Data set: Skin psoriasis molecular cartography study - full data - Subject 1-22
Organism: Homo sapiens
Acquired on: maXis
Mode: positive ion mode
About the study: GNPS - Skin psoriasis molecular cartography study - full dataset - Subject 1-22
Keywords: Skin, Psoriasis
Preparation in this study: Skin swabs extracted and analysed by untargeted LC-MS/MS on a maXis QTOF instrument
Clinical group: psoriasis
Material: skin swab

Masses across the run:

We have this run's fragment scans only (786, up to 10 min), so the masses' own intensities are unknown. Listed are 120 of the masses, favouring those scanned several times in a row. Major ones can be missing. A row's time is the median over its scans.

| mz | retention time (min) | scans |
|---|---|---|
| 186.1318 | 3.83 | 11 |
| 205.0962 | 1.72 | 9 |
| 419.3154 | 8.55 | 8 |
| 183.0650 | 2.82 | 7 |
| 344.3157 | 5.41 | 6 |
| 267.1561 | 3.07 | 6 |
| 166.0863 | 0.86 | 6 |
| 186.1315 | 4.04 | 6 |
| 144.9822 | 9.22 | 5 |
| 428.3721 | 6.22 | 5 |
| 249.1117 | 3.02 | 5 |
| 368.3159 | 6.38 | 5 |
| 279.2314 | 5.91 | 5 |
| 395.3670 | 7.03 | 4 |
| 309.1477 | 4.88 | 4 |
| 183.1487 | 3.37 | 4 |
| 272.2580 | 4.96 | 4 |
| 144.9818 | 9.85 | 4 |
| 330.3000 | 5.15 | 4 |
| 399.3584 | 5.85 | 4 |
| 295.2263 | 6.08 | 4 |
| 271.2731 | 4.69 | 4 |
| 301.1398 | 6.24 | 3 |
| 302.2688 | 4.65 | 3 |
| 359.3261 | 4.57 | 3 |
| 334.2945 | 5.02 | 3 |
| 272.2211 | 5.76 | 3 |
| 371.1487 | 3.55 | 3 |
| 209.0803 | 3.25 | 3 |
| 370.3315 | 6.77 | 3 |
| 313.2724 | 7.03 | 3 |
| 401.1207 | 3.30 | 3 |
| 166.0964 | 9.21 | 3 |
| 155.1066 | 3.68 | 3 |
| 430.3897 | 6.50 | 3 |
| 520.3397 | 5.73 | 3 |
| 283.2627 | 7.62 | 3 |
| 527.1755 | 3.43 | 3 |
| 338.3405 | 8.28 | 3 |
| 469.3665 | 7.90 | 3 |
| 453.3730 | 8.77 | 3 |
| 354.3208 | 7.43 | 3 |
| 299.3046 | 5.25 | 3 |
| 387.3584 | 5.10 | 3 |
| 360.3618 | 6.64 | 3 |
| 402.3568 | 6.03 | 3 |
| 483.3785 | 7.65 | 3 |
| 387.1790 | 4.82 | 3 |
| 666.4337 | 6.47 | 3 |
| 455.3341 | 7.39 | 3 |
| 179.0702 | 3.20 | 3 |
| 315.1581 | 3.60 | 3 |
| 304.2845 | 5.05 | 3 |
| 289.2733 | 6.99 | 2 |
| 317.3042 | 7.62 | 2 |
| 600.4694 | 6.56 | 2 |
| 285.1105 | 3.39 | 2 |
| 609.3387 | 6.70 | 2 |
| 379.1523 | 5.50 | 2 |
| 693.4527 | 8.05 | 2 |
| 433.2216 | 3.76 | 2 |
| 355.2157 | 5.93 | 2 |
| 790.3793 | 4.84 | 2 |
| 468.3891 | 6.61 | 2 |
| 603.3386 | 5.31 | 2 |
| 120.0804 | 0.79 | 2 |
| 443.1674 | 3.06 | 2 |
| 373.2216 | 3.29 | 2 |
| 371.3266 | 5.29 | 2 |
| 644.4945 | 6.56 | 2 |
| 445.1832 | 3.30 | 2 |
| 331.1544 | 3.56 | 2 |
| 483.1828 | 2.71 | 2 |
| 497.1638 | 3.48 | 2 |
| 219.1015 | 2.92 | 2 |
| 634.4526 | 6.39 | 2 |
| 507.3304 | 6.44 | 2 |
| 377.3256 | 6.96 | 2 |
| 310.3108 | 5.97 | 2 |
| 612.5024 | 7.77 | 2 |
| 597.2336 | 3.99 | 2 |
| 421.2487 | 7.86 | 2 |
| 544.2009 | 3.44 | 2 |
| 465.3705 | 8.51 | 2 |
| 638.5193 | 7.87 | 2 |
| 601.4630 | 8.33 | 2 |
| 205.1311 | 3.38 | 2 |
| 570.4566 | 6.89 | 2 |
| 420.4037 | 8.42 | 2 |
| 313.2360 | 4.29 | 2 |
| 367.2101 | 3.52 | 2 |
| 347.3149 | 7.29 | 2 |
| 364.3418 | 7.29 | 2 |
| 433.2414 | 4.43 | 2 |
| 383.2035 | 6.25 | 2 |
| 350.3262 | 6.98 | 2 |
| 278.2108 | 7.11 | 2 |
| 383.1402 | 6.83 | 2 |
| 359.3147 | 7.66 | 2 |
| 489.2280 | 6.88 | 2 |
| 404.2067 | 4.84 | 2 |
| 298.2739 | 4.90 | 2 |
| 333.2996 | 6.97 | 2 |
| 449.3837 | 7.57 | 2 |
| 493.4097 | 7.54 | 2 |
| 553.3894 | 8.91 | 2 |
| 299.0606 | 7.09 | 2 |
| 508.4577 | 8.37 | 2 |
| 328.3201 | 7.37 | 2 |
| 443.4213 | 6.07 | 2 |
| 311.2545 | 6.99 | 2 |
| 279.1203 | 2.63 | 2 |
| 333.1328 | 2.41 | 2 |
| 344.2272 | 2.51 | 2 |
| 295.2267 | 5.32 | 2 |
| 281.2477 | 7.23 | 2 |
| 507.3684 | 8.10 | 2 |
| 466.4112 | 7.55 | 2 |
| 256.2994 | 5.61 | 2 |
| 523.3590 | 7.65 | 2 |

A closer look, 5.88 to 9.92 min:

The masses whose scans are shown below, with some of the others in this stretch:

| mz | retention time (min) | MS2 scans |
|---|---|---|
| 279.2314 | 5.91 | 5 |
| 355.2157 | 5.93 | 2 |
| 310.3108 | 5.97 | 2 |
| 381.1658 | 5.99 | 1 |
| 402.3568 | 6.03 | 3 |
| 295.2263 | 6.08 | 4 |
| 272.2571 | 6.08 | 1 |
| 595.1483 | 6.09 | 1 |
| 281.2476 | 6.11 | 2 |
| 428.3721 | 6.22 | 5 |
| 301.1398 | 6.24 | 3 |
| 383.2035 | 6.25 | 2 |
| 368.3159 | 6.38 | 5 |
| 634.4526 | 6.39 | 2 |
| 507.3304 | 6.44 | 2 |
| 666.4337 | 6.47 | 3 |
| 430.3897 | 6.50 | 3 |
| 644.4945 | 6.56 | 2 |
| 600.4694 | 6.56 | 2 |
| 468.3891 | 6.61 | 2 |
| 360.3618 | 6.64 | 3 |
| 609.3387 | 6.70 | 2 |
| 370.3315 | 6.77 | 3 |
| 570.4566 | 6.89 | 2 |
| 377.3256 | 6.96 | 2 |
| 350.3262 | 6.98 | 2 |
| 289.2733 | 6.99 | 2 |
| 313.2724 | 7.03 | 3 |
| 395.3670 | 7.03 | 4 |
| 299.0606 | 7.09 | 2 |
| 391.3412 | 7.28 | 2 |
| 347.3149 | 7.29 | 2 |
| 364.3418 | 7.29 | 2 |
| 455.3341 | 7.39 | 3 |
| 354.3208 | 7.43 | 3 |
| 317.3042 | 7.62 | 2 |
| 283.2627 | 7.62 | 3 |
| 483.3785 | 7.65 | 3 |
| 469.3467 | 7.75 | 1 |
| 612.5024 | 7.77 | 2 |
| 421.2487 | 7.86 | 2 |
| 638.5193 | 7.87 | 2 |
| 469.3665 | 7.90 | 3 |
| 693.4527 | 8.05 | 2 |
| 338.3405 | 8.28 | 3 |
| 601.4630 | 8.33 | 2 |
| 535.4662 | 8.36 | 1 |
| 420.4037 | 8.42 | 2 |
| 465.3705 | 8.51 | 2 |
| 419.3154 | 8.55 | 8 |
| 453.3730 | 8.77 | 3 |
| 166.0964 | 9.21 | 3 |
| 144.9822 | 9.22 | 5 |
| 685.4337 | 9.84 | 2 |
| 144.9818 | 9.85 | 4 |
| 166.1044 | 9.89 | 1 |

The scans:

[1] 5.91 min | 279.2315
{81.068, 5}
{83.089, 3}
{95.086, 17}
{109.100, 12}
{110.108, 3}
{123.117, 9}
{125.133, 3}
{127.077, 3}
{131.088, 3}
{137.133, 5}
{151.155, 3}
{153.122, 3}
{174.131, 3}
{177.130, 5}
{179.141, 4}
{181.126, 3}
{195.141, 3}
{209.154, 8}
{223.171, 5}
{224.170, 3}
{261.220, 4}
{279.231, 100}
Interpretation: Ion formula C18H31O2+; adduct and structure open.
Peak assignments: 279.231 = C18H31O2+ precursor; 261.220 = C18H29O+ (H2O lost); 209.154 = C13H21O2+ (C5H10 lost); 179.141 = C12H19O+ (C6H12O lost); 137.133 = C10H17+ (C8H14O2 lost); 125.133 = C9H17+ (C9H14O2 lost); 123.117 = C9H15+ (C9H16O2 lost); 109.100 = C8H13+ (C10H18O2 lost); 95.086 = C7H11+ (C11H20O2 lost)

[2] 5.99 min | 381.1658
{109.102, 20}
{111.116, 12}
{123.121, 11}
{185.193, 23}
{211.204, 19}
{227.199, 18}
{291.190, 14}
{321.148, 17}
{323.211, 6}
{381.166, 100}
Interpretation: Small ions: 111.116 C8H15+, 109.102 C8H13+. No confident formula. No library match.

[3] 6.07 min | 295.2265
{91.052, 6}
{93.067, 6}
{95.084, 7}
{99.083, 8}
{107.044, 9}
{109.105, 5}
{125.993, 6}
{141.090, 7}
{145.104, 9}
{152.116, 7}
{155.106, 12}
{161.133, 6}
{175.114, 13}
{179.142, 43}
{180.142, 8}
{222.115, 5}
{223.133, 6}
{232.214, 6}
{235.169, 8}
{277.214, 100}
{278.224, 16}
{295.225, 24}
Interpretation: Ion formula C18H31O3+; adduct and structure open.
Peak assignments: 295.225 = C18H31O3+ precursor; 278.224 = C18H30O2+•; 277.214 = C18H29O2+ (H2O lost); 235.169 = C15H23O2+ (C3H8O lost); 223.133 = C13H19O3+ (C5H12 lost); 179.142 = C12H19O+ (C6H12O2 lost); 161.133 = C12H17+ (C6H14O3 lost); 155.106 = C9H15O2+ (C9H16O lost); 141.090 = C8H13O2+ (C10H18O lost)

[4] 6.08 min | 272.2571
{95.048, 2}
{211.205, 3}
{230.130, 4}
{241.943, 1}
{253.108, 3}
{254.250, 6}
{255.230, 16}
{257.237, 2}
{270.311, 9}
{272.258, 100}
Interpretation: Ion formula C16H34NO2+; adduct and structure open.

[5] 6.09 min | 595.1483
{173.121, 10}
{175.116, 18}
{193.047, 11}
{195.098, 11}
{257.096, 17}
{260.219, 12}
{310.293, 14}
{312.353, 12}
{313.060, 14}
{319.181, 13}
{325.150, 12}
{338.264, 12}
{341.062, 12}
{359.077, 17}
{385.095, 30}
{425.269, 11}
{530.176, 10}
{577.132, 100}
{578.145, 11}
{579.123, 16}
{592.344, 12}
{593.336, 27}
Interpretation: Tentative composition C30H27O13+. A better scan would help confirm this. Much of the strong signal is not assigned to this ion.

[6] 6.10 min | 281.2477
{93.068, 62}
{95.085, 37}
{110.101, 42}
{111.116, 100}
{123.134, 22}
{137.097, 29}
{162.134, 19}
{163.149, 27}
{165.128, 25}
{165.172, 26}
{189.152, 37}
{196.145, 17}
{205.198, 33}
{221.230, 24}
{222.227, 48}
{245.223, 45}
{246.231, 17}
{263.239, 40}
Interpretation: Tentatively the lipid FA 18:2 (C18H32O2, [M+H]+). Much of the strong signal is not assigned to this ion.

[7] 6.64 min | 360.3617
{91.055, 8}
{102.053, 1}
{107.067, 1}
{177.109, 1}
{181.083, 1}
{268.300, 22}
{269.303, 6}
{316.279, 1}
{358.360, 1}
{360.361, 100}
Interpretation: Cetalkonium, CCCCCCCCCCCCCCCC[N+](C)(C)Cc1ccccc1 or a close isomer (C25H46N, [M]+). Class: Benzene and substituted derivatives.
Peak assignments: 360.361 = C25H46N+ precursor; 268.300 = C18H38N+ (C7H8 lost); 91.055 = C7H7+

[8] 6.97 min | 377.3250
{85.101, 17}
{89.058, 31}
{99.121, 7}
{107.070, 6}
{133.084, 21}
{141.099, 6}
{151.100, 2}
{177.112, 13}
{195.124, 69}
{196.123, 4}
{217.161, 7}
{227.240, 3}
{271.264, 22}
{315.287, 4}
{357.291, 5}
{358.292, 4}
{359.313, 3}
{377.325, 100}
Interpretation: Ion C21H45O5+, likely [M+H]+ of C21H44O5; structure open. Class: Organooxygen compounds.
Chance of each structure for C21H44O5 [M+H]+: 0.43 2-[2-[2-(2-tridecoxyethoxy)ethoxy]ethoxy]ethanol, CCCCCCCCCCCCCOCCOCCOCCOCCO; 0.05 2-[2-[2-[2-(11-methyldodecoxy)ethoxy]ethoxy]ethoxy]ethanol, CC(C)CCCCCCCCCCOCCOCCOCCOCCO; 0.52 not listed
Peak assignments: 377.325 = C21H45O5+ precursor; 359.313 = C21H43O4+ (H2O lost); 315.287 = C19H39O3+ (C2H6O2 lost); 271.264 = C17H35O2+ (C4H10O3 lost); 195.124 = C8H19O5+ (C13H26 lost); 107.070 = C4H11O3+; 85.101 = C6H13+

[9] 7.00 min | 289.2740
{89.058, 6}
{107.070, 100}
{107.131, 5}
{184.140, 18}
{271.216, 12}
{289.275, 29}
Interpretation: Tentative composition C17H37O3+.
Chance of each structure for C17H36O3 [M+H]+: 0.09 2-(2-tridecan-5-yloxyethoxy)ethanol, CCCCCCCCC(CCCC)OCCOCCO; 0.05 2-(2-tridecan-6-yloxyethoxy)ethanol, CCCCCCCC(CCCCC)OCCOCCO; 0.05 2-(2-tridecan-3-yloxyethoxy)ethanol, CCCCCCCCCCC(CC)OCCOCCO; 0.81 not listed
Peak assignments: 289.275 = C17H37O3+ precursor; 107.070 = C4H11O3+ (C13H26 lost)

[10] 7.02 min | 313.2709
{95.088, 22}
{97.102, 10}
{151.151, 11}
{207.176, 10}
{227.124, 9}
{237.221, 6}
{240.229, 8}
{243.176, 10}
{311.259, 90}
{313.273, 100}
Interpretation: Tentative composition C19H37O3+. A better scan would help confirm this.

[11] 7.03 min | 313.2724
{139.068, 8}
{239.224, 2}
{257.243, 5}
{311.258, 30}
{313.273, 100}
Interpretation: Tentative composition C19H37O3+.

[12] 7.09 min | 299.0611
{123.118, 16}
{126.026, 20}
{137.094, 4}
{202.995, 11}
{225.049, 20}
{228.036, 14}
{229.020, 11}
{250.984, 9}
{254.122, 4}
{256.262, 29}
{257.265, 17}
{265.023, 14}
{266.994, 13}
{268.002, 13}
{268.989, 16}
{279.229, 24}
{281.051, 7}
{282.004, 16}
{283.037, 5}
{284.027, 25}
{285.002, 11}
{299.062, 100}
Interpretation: Mass differences fit H2O to 281.051. No confident formula. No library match.

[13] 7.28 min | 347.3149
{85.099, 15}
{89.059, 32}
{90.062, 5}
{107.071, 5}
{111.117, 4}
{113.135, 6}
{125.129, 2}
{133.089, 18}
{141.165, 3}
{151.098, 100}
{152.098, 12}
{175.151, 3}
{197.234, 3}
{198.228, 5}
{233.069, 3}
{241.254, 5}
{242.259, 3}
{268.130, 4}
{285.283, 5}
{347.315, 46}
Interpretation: [M+H]+ of C20H42O4; a weak lead is 2-[2-(2-tetradecoxyethoxy)ethoxy]ethanol, CCCCCCCCCCCCCCOCCOCCOCCO or something close to it. Class: Organooxygen compounds. A better scan would help confirm this.
Peak assignments: 347.315 = C20H43O4+ precursor; 241.254 = C16H33O+ (C4H10O3 lost); 151.098 = C6H15O4+ (C14H28 lost); 107.071 = C4H11O3+

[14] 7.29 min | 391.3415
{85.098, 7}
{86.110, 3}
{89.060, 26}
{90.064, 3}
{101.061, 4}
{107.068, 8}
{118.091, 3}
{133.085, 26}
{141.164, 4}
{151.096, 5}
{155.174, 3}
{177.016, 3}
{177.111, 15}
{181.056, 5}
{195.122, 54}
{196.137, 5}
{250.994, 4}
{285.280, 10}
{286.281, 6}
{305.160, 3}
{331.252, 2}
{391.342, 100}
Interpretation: Ion C22H47O5+, likely [M+H]+ of C22H46O5; structure open. Class: Organooxygen compounds.
Chance of each structure for C22H46O5 [M+H]+: 0.48 2-[2-[2-(2-tetradecoxyethoxy)ethoxy]ethoxy]ethanol, CCCCCCCCCCCCCCOCCOCCOCCOCCO; 0.52 not listed
Peak assignments: 391.342 = C22H47O5+ precursor; 285.280 = C18H37O2+ (C4H10O3 lost); 195.122 = C8H19O5+ (C14H28 lost); 151.096 = C6H15O4+; 141.164 = C10H21+; 101.061 = C5H9O2+

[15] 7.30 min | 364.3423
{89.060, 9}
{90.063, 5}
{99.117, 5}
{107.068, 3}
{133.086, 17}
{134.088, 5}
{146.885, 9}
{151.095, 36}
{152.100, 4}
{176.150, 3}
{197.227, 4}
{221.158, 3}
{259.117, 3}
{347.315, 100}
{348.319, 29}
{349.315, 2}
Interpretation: Comes out with scan 13, and together they fit one molecule, C20H42O4, as [M+H]+ there and [M+NH4]+ here. The ion is then C20H46NO4+.
Peak assignments: 347.315 = C20H43O4+ (NH3 lost); 151.095 = C6H15O4+; 99.117 = C7H15+

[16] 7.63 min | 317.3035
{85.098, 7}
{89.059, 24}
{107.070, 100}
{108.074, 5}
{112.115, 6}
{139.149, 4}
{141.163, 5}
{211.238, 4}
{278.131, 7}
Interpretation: Ion C19H41O3+, likely [M+H]+ of C19H40O3; structure open.
Chance of each structure for C19H40O3 [M+H]+: 0.50 2-(2-pentadecoxyethoxy)ethanol, CCCCCCCCCCCCCCCOCCOCCO; 0.04 2-[2-(3,7,11-trimethyldodecoxy)ethoxy]ethanol, CC(C)CCCC(C)CCCC(C)CCOCCOCCO; 0.46 not listed
Peak assignments: 141.163 = C10H21+ (C9H20O3 lost); 107.070 = C4H11O3+

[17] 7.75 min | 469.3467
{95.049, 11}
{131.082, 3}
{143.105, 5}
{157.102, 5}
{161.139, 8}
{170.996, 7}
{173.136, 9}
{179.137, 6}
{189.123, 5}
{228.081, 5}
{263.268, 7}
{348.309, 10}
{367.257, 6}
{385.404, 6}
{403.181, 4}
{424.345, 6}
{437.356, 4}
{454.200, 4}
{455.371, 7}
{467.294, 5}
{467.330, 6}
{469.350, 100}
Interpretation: Small ions: 161.139 C6H17N4O+, 157.102 C12H13+. No confident formula. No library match.

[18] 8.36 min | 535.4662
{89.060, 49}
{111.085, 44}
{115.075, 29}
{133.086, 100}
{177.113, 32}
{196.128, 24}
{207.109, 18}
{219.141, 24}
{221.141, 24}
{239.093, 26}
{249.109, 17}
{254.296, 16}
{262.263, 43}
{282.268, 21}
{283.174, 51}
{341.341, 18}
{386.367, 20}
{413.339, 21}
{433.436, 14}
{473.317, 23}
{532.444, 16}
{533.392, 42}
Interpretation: Small ions: 133.086 C6H13O3+, 89.060 C4H9O2+. Often a marker: 133.086 (polyethylene glycol unit), 89.060 (polyethylene glycol unit); isomers are possible. No confident formula. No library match.

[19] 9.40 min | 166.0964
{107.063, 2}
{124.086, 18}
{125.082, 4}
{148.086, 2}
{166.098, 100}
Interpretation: Ion C8H12N3O+, likely [M+H]+ of C8H11N3O; structure open.
Peak assignments: 166.098 = C8H12N3O+ precursor; 148.086 = C8H10N3+ (H2O lost); 124.086 = C6H10N3+ (C2H2O lost)

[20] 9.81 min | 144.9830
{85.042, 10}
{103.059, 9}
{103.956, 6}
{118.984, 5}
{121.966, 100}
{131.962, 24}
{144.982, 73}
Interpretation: Tentative composition C5H2N2NaS+. A better scan would help confirm this. Much of the strong signal is not assigned to this ion.

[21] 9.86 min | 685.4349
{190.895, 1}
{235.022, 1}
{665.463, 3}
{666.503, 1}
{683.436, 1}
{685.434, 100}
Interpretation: Tentative composition C42H63NaO4P+. Another ion of the same compound would help confirm this.

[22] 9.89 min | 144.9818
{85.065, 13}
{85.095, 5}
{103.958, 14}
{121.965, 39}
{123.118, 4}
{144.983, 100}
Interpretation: Tentative composition C5H2N2NaS+. A better scan would help confirm this.

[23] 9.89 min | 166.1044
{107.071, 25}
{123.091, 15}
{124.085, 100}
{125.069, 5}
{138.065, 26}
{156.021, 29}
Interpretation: No confident formula. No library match.

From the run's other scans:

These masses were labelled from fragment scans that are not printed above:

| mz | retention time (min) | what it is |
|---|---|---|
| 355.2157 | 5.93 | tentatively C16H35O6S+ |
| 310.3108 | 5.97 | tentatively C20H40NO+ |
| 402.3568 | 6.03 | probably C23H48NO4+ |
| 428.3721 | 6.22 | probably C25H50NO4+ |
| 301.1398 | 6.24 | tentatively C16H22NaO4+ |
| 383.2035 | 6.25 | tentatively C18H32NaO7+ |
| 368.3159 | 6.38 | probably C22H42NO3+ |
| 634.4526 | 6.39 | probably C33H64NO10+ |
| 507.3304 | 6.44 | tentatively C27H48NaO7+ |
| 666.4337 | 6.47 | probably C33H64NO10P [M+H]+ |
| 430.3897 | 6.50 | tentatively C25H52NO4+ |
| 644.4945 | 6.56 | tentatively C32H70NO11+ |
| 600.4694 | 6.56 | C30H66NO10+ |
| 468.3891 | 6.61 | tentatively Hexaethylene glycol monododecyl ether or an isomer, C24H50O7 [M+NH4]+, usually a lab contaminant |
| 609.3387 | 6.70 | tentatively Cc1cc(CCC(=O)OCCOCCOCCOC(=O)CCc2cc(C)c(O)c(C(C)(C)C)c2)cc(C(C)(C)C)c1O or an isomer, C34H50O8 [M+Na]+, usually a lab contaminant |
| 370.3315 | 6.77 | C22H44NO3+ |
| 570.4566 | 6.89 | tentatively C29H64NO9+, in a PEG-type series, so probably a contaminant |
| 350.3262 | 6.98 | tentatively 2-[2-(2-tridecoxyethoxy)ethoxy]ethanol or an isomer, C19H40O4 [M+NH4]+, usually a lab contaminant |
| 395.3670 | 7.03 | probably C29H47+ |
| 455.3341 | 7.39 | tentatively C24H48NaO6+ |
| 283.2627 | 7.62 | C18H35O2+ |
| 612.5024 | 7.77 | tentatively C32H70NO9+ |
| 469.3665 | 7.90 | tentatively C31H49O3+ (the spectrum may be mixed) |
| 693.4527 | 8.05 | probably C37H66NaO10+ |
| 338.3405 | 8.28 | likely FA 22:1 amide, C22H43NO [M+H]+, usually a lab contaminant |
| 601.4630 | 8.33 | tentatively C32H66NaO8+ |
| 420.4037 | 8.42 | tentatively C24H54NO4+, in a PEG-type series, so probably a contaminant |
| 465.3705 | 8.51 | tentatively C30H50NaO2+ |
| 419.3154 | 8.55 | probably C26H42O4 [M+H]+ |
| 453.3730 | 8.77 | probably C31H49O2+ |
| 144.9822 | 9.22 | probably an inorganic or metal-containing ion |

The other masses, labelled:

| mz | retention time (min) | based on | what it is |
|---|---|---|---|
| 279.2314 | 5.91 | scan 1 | C18H31O2+ |
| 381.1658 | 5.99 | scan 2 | unlabelled |
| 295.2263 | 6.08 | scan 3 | C18H31O3+ |
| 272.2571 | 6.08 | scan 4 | probably C16H34NO2+ |
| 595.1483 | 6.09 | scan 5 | tentatively C30H27O13+ (the spectrum may be mixed) |
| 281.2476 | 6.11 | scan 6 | tentatively FA 18:2, C18H32O2 [M+H]+ (the spectrum may be mixed) |
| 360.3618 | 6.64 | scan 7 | Cetalkonium or an isomer, C25H46N [M]+, usually a lab contaminant |
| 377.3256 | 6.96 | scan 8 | probably C21H44O5 [M+H]+ |
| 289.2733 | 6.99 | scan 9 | tentatively C17H37O3+ |
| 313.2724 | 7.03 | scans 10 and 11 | tentatively C19H37O3+ |
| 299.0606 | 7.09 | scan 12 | unlabelled |
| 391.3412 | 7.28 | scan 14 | probably C22H46O5 [M+H]+, in a PEG-type series, so probably a contaminant |
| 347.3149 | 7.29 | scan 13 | tentatively 2-[2-(2-tetradecoxyethoxy)ethoxy]ethanol or an isomer, C20H42O4 [M+H]+, usually a lab contaminant |
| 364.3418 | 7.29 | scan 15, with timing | probably [M+NH4]+ of the molecule that gives 347.3149 (tentatively 2-[2-(2-tetradecoxyethoxy)ethoxy]ethanol or an isomer), usually a lab contaminant |
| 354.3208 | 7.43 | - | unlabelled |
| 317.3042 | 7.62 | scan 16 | probably C19H40O3 [M+H]+, in a PEG-type series, so probably a contaminant |
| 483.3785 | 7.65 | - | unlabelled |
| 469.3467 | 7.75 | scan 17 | unlabelled |
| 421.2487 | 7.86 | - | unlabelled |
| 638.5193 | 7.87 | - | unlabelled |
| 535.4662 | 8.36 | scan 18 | unlabelled |
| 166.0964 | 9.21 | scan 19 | probably C8H11N3O [M+H]+ |
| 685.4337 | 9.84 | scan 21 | tentatively C42H63NaO4P+ |
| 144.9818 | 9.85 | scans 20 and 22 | tentatively C5H2N2NaS+ (the spectrum may be mixed) |
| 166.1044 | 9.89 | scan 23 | unlabelled |

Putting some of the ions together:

- At 7.29 min, 2 masses probably come from one molecule, tentatively 2-[2-(2-tetradecoxyethoxy)ethoxy]ethanol or an isomer (C20H42O4), usually a lab contaminant: 347.3149 [M+H]+ and 364.3418 [M+NH4]+.